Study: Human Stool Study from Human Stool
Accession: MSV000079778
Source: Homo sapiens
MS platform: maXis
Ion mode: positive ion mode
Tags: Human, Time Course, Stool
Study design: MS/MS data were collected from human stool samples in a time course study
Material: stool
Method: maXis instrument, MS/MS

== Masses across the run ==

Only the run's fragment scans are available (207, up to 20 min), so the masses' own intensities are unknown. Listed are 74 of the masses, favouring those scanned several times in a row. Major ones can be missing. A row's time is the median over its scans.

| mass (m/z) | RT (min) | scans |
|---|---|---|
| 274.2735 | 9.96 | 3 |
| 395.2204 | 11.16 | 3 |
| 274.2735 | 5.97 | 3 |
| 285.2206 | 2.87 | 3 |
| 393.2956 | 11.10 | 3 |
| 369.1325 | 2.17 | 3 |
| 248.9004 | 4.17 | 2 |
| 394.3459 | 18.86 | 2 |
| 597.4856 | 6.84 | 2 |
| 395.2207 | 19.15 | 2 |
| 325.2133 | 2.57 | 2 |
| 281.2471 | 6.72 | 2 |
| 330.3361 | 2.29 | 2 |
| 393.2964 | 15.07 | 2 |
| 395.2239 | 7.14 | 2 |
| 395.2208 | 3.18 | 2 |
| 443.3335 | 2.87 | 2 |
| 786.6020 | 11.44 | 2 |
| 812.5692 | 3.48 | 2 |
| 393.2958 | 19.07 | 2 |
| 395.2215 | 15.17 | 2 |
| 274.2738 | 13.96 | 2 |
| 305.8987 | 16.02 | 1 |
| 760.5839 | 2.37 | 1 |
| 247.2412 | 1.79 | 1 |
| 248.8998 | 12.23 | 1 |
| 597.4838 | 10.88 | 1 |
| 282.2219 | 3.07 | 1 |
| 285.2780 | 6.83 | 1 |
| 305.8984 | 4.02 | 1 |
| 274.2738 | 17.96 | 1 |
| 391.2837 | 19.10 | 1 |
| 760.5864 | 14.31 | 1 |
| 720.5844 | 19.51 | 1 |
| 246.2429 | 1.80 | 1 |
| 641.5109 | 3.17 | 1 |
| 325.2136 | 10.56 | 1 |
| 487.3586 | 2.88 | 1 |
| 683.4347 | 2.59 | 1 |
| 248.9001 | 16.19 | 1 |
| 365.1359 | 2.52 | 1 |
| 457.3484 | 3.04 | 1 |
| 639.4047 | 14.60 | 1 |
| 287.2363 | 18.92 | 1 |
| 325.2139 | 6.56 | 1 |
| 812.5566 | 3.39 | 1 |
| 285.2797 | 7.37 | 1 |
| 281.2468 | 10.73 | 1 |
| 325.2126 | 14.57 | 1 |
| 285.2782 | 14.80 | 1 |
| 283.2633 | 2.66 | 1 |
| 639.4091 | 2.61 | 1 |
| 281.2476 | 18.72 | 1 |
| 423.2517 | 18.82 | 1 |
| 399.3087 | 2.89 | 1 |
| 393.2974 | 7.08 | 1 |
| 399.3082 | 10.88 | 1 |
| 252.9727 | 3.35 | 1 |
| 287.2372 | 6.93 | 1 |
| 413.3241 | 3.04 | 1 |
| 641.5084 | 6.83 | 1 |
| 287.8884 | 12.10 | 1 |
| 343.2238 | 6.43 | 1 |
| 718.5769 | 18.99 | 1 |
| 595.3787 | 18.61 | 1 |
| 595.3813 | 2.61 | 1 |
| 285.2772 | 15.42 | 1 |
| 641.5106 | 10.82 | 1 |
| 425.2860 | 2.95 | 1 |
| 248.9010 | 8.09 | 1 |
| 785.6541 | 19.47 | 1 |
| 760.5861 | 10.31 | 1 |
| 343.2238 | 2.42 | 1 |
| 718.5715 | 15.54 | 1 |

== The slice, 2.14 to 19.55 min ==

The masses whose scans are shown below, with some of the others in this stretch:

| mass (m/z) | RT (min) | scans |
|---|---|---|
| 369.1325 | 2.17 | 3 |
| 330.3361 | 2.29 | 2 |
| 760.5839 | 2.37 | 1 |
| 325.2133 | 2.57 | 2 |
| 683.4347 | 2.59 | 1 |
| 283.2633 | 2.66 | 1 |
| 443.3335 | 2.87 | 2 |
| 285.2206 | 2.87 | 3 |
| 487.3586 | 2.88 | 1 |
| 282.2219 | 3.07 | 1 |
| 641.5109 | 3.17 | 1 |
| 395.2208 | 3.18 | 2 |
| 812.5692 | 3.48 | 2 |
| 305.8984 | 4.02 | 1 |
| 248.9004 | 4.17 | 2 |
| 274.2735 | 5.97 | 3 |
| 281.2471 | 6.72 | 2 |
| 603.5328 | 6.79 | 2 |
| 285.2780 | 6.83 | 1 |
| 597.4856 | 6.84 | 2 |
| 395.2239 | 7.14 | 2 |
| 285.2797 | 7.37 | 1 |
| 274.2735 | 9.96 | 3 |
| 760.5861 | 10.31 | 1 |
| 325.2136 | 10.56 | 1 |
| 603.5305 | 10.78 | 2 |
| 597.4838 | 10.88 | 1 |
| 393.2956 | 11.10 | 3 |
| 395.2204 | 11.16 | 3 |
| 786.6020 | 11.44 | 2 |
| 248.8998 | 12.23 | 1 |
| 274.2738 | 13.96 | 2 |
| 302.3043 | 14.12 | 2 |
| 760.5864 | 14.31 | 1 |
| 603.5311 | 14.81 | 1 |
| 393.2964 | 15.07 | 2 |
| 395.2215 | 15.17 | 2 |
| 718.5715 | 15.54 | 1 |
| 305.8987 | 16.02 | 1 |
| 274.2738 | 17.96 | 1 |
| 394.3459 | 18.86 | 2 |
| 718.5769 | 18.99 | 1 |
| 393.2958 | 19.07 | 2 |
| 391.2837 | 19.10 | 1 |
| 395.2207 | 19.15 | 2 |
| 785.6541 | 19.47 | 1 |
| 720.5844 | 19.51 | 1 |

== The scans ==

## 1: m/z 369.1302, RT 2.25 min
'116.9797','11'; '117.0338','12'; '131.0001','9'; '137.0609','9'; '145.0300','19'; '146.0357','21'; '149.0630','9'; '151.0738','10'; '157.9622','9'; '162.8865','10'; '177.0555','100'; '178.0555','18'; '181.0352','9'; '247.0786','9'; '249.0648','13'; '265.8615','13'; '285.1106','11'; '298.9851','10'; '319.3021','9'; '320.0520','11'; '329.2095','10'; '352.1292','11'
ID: Tentatively curcumin, COc1cc(C=CC(=O)CC(=O)C=Cc2ccc(O)c(OC)c2)ccc1O or a related isomer (C21H20O6, [M+H]+). Confidence 0.55.
Peaks:
117.0338 C8H5O+
137.0609 C8H9O2+
145.0300 C9H5O2+
151.0738 C9H11O2+
177.0555 C10H9O3+
285.1106 C17H17O4+ (C4H4O2 lost)

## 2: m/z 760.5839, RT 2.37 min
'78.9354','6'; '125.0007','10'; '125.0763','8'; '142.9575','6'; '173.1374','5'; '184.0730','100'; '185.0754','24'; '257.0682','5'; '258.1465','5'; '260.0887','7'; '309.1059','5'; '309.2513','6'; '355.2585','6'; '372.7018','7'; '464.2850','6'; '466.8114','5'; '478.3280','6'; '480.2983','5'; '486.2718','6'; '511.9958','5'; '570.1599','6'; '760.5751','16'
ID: [M+H]+ of PC 34:1, C42H82NO8P (rule-based lipid annotation).
Peaks:
125.0007 C2H6O4P+
184.0730 C5H15NO4P+
478.3280 C24H49NO6P+

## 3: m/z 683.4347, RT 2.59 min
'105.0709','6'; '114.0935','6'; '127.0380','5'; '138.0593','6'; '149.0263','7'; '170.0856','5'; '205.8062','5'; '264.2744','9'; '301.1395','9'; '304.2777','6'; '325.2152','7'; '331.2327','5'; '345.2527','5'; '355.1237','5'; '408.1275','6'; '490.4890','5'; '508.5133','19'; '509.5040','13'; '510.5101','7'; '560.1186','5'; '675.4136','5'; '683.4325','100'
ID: Tentative composition C35H64NaO11+. This ion alone may not settle the call.

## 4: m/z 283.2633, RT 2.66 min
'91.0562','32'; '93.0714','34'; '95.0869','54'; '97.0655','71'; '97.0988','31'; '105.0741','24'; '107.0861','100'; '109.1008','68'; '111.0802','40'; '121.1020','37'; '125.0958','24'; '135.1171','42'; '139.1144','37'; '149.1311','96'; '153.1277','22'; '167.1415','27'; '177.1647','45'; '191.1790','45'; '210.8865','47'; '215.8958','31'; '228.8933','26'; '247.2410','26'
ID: Composition C18H35O2+; not identified further. Confidence 1.00.
Peaks:
91.0562 C7H7+
93.0714 C7H9+
95.0869 C7H11+
97.0655 C6H9O+
107.0861 C8H11+
109.1008 C8H13+
111.0802 C7H11O+
121.1020 C9H13+
125.0958 C8H13O+
135.1171 C10H15+
149.1311 C11H17+
153.1277 C10H17O+
167.1415 C11H19O+
247.2410 C18H31+ (2 H2O lost)

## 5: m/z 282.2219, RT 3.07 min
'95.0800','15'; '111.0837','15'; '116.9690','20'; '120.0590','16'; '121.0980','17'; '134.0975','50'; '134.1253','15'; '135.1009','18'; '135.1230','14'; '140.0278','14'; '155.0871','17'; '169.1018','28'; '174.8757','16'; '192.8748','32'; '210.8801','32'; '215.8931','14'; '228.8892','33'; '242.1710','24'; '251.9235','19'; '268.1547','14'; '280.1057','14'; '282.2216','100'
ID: Tentative composition C20H28N+. A better scan would help confirm this. Some main peaks are unassigned, so the spectrum may be mixed.

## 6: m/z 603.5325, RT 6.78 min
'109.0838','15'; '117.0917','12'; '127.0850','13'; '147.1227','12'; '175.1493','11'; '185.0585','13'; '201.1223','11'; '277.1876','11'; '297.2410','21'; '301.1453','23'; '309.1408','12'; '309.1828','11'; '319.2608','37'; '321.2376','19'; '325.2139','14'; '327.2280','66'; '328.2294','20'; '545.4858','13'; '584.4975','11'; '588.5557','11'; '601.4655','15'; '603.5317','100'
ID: Ranked ion formulas (unconfirmed): C34H71N2O6+ 0.10.

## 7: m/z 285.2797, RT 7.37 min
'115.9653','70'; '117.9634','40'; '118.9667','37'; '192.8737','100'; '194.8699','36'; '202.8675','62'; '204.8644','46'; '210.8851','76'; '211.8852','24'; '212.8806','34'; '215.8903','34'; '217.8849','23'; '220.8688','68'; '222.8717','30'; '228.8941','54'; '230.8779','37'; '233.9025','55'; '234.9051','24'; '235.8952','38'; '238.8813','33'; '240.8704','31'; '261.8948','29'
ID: Reads as inorganic or metal-containing ion. A better scan would help confirm this. Confidence 0.68.

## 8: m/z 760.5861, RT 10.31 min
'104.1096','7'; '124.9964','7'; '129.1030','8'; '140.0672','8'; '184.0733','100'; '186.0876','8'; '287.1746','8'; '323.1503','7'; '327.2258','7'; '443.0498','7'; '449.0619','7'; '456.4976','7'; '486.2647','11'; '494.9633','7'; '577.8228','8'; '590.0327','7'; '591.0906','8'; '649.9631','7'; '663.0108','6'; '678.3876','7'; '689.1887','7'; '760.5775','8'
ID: Level 3: PC 34:1 | C42H82NO8P | [M+H]+. Only the total of carbons and double bonds is known.
Peaks:
184.0733 C5H15NO4P+
186.0876 C5H17NO4P+
287.1746 C15H28O3P+
760.5775 precursor

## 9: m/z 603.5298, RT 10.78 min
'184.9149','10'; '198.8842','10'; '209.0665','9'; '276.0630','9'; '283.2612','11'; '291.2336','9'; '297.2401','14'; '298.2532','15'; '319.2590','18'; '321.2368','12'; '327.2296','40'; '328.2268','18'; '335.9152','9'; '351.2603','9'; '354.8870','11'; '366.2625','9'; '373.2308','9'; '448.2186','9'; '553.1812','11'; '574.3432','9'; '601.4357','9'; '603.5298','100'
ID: Ranked ion formulas (unconfirmed): C34H71N2O6+ 0.10.

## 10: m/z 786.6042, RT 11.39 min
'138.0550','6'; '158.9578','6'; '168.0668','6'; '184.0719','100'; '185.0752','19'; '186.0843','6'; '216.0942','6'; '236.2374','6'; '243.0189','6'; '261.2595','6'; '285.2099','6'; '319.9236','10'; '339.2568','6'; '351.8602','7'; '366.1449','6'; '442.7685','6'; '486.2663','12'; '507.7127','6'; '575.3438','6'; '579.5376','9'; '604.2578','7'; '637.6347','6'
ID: phosphatidylcholine; PC 36:2; C44H84NO8P; [M+H]+. Only the total of carbons and double bonds is known.
Peaks:
138.0550 C7H8NO2+
168.0668 C8H10NO3+
184.0719 C5H15NO4P+
236.2374 C16H30N+
243.0189 C13H8O3P+
261.2595 C19H33+
579.5376 C37H71O4+

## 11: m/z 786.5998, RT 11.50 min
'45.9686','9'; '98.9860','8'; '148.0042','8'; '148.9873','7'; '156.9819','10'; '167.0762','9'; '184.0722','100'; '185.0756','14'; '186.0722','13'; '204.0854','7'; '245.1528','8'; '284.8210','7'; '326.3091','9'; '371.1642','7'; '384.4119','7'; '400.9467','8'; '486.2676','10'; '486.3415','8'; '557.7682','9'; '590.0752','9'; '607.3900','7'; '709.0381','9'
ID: Level 3: PC 36:2 | C44H84NO8P | [M+H]+.
Peaks:
98.9860 H4O4P+
184.0722 C5H15NO4P+
204.0854 C8H14NO5+
245.1528 C16H21O2+

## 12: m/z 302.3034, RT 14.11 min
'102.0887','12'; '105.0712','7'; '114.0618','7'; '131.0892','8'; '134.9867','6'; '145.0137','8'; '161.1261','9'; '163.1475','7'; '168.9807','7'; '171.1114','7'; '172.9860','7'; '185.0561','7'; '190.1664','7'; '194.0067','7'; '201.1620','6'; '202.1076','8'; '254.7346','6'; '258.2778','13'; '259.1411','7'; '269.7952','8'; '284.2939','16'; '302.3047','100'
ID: Tentative composition C18H40NO2+.

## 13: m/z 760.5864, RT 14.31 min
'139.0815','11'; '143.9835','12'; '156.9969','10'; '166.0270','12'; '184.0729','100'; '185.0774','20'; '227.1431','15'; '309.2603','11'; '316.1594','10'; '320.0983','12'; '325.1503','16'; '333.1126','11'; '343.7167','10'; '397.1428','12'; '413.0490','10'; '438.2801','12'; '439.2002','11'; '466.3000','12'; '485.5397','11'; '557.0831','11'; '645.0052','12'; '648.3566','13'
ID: Fragments are those of a phosphatidylcholine. Mass fits PC 34:1, C42H82NO8P, as [M+H]+.
Peaks:
143.9835 C4H3NO3P+
184.0729 C5H15NO4P+
309.2603 C23H33+

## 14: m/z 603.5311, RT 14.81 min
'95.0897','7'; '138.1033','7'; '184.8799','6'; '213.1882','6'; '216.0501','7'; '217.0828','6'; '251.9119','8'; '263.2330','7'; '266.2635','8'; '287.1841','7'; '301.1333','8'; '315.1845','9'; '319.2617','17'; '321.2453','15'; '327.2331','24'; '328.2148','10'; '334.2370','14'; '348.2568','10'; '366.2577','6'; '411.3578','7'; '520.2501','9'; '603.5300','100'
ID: Ranked ion formulas (unconfirmed): C34H71N2O6+ 0.08.

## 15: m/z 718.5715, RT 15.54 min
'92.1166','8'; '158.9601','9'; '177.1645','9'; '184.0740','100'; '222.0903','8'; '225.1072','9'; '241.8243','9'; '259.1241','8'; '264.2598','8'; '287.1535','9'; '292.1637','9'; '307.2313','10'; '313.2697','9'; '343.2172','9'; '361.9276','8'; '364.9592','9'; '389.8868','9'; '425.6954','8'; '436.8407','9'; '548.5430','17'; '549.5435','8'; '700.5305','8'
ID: Lipid: PC O-32:1 (C40H80NO7P, [M+H]+).
Peaks:
177.1645 C13H21+
548.5430 C36H70NO2+

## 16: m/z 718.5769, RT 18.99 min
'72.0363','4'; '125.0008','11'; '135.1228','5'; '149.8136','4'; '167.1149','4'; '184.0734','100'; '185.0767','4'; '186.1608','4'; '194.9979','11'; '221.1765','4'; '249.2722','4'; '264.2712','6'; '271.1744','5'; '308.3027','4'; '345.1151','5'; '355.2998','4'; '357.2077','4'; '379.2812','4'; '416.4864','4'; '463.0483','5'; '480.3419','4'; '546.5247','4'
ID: [M+H]+ of PC O-32:1, C40H80NO7P (rule-based lipid annotation).
Peaks:
125.0008 C2H6O4P+
184.0734 C5H15NO4P+
221.1765 C11H25O4+
264.2712 C18H34N+

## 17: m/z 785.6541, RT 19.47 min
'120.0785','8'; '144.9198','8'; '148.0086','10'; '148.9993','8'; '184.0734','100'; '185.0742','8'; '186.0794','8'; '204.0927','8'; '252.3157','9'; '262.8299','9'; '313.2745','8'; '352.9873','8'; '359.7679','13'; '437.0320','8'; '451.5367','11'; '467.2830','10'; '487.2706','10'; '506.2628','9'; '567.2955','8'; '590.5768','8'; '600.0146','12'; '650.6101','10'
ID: Level 3: SM 40:2;O2 | C45H89N2O6P | [M+H]+.
Peaks:
184.0734 C5H15NO4P+

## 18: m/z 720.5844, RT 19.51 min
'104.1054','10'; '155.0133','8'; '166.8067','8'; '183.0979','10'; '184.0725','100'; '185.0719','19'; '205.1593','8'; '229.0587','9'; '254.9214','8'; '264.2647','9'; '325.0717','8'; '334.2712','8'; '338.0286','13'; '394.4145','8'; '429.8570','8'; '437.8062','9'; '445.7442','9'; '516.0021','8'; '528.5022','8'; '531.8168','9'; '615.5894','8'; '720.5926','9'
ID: Likely the lipid PC O-32:0 (C40H82NO7P, [M+H]+). Confidence 0.75.
Peaks:
104.1054 C5H14NO+
184.0725 C5H15NO4P+
205.1593 C14H21O+
528.5022 C32H66NO4+
720.5926 precursor

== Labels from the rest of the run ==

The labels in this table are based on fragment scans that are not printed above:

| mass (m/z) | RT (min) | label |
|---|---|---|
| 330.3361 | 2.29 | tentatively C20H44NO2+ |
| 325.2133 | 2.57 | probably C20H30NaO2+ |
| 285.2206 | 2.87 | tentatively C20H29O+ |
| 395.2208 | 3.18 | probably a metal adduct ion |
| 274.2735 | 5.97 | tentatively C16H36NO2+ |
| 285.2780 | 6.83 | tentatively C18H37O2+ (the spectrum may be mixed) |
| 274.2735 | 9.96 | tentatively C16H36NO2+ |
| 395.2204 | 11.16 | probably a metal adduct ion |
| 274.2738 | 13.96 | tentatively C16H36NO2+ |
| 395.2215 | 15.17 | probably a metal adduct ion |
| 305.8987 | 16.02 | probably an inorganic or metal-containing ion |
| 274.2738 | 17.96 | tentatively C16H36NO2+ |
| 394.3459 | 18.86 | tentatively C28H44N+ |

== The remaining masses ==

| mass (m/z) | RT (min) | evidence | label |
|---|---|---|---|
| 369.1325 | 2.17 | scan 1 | tentatively curcumin or an isomer, C21H20O6 [M+H]+ |
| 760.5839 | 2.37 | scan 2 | PC 34:1, C42H82NO8P [M+H]+ |
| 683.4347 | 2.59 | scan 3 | tentatively C35H64NaO11+ |
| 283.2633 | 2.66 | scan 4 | C18H35O2+ |
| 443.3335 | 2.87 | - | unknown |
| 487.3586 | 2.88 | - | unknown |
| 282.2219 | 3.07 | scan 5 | tentatively C20H28N+ (the spectrum may be mixed) |
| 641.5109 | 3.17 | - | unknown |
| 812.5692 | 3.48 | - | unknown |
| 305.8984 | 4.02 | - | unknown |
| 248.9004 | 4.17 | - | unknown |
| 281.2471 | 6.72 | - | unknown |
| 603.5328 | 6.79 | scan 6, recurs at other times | unknown (perhaps background, or a peak's tail) |
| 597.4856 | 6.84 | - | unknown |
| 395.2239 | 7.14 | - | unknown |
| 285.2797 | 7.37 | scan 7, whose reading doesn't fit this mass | unknown |
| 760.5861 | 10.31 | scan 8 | PC 34:1, C42H82NO8P [M+H]+ |
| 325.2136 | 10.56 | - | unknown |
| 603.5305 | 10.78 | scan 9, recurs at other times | unknown (perhaps background, or a peak's tail) |
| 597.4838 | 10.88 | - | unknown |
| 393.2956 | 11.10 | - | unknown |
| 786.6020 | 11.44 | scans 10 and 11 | PC 36:2, C44H84NO8P [M+H]+ |
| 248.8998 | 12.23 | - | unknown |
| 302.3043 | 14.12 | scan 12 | tentatively C18H40NO2+ |
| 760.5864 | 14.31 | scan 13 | PC 34:1, C42H82NO8P [M+H]+ |
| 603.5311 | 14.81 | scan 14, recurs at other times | unknown (perhaps background, or a peak's tail) |
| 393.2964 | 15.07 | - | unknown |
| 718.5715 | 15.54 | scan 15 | PC O-32:1, C40H80NO7P [M+H]+ |
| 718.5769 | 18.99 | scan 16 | PC O-32:1, C40H80NO7P [M+H]+ |
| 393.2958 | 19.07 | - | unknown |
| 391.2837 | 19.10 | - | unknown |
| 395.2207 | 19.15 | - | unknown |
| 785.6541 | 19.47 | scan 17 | SM 40:2;O2, C45H89N2O6P [M+H]+ |
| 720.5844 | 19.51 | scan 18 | likely PC O-32:0, C40H82NO7P [M+H]+ |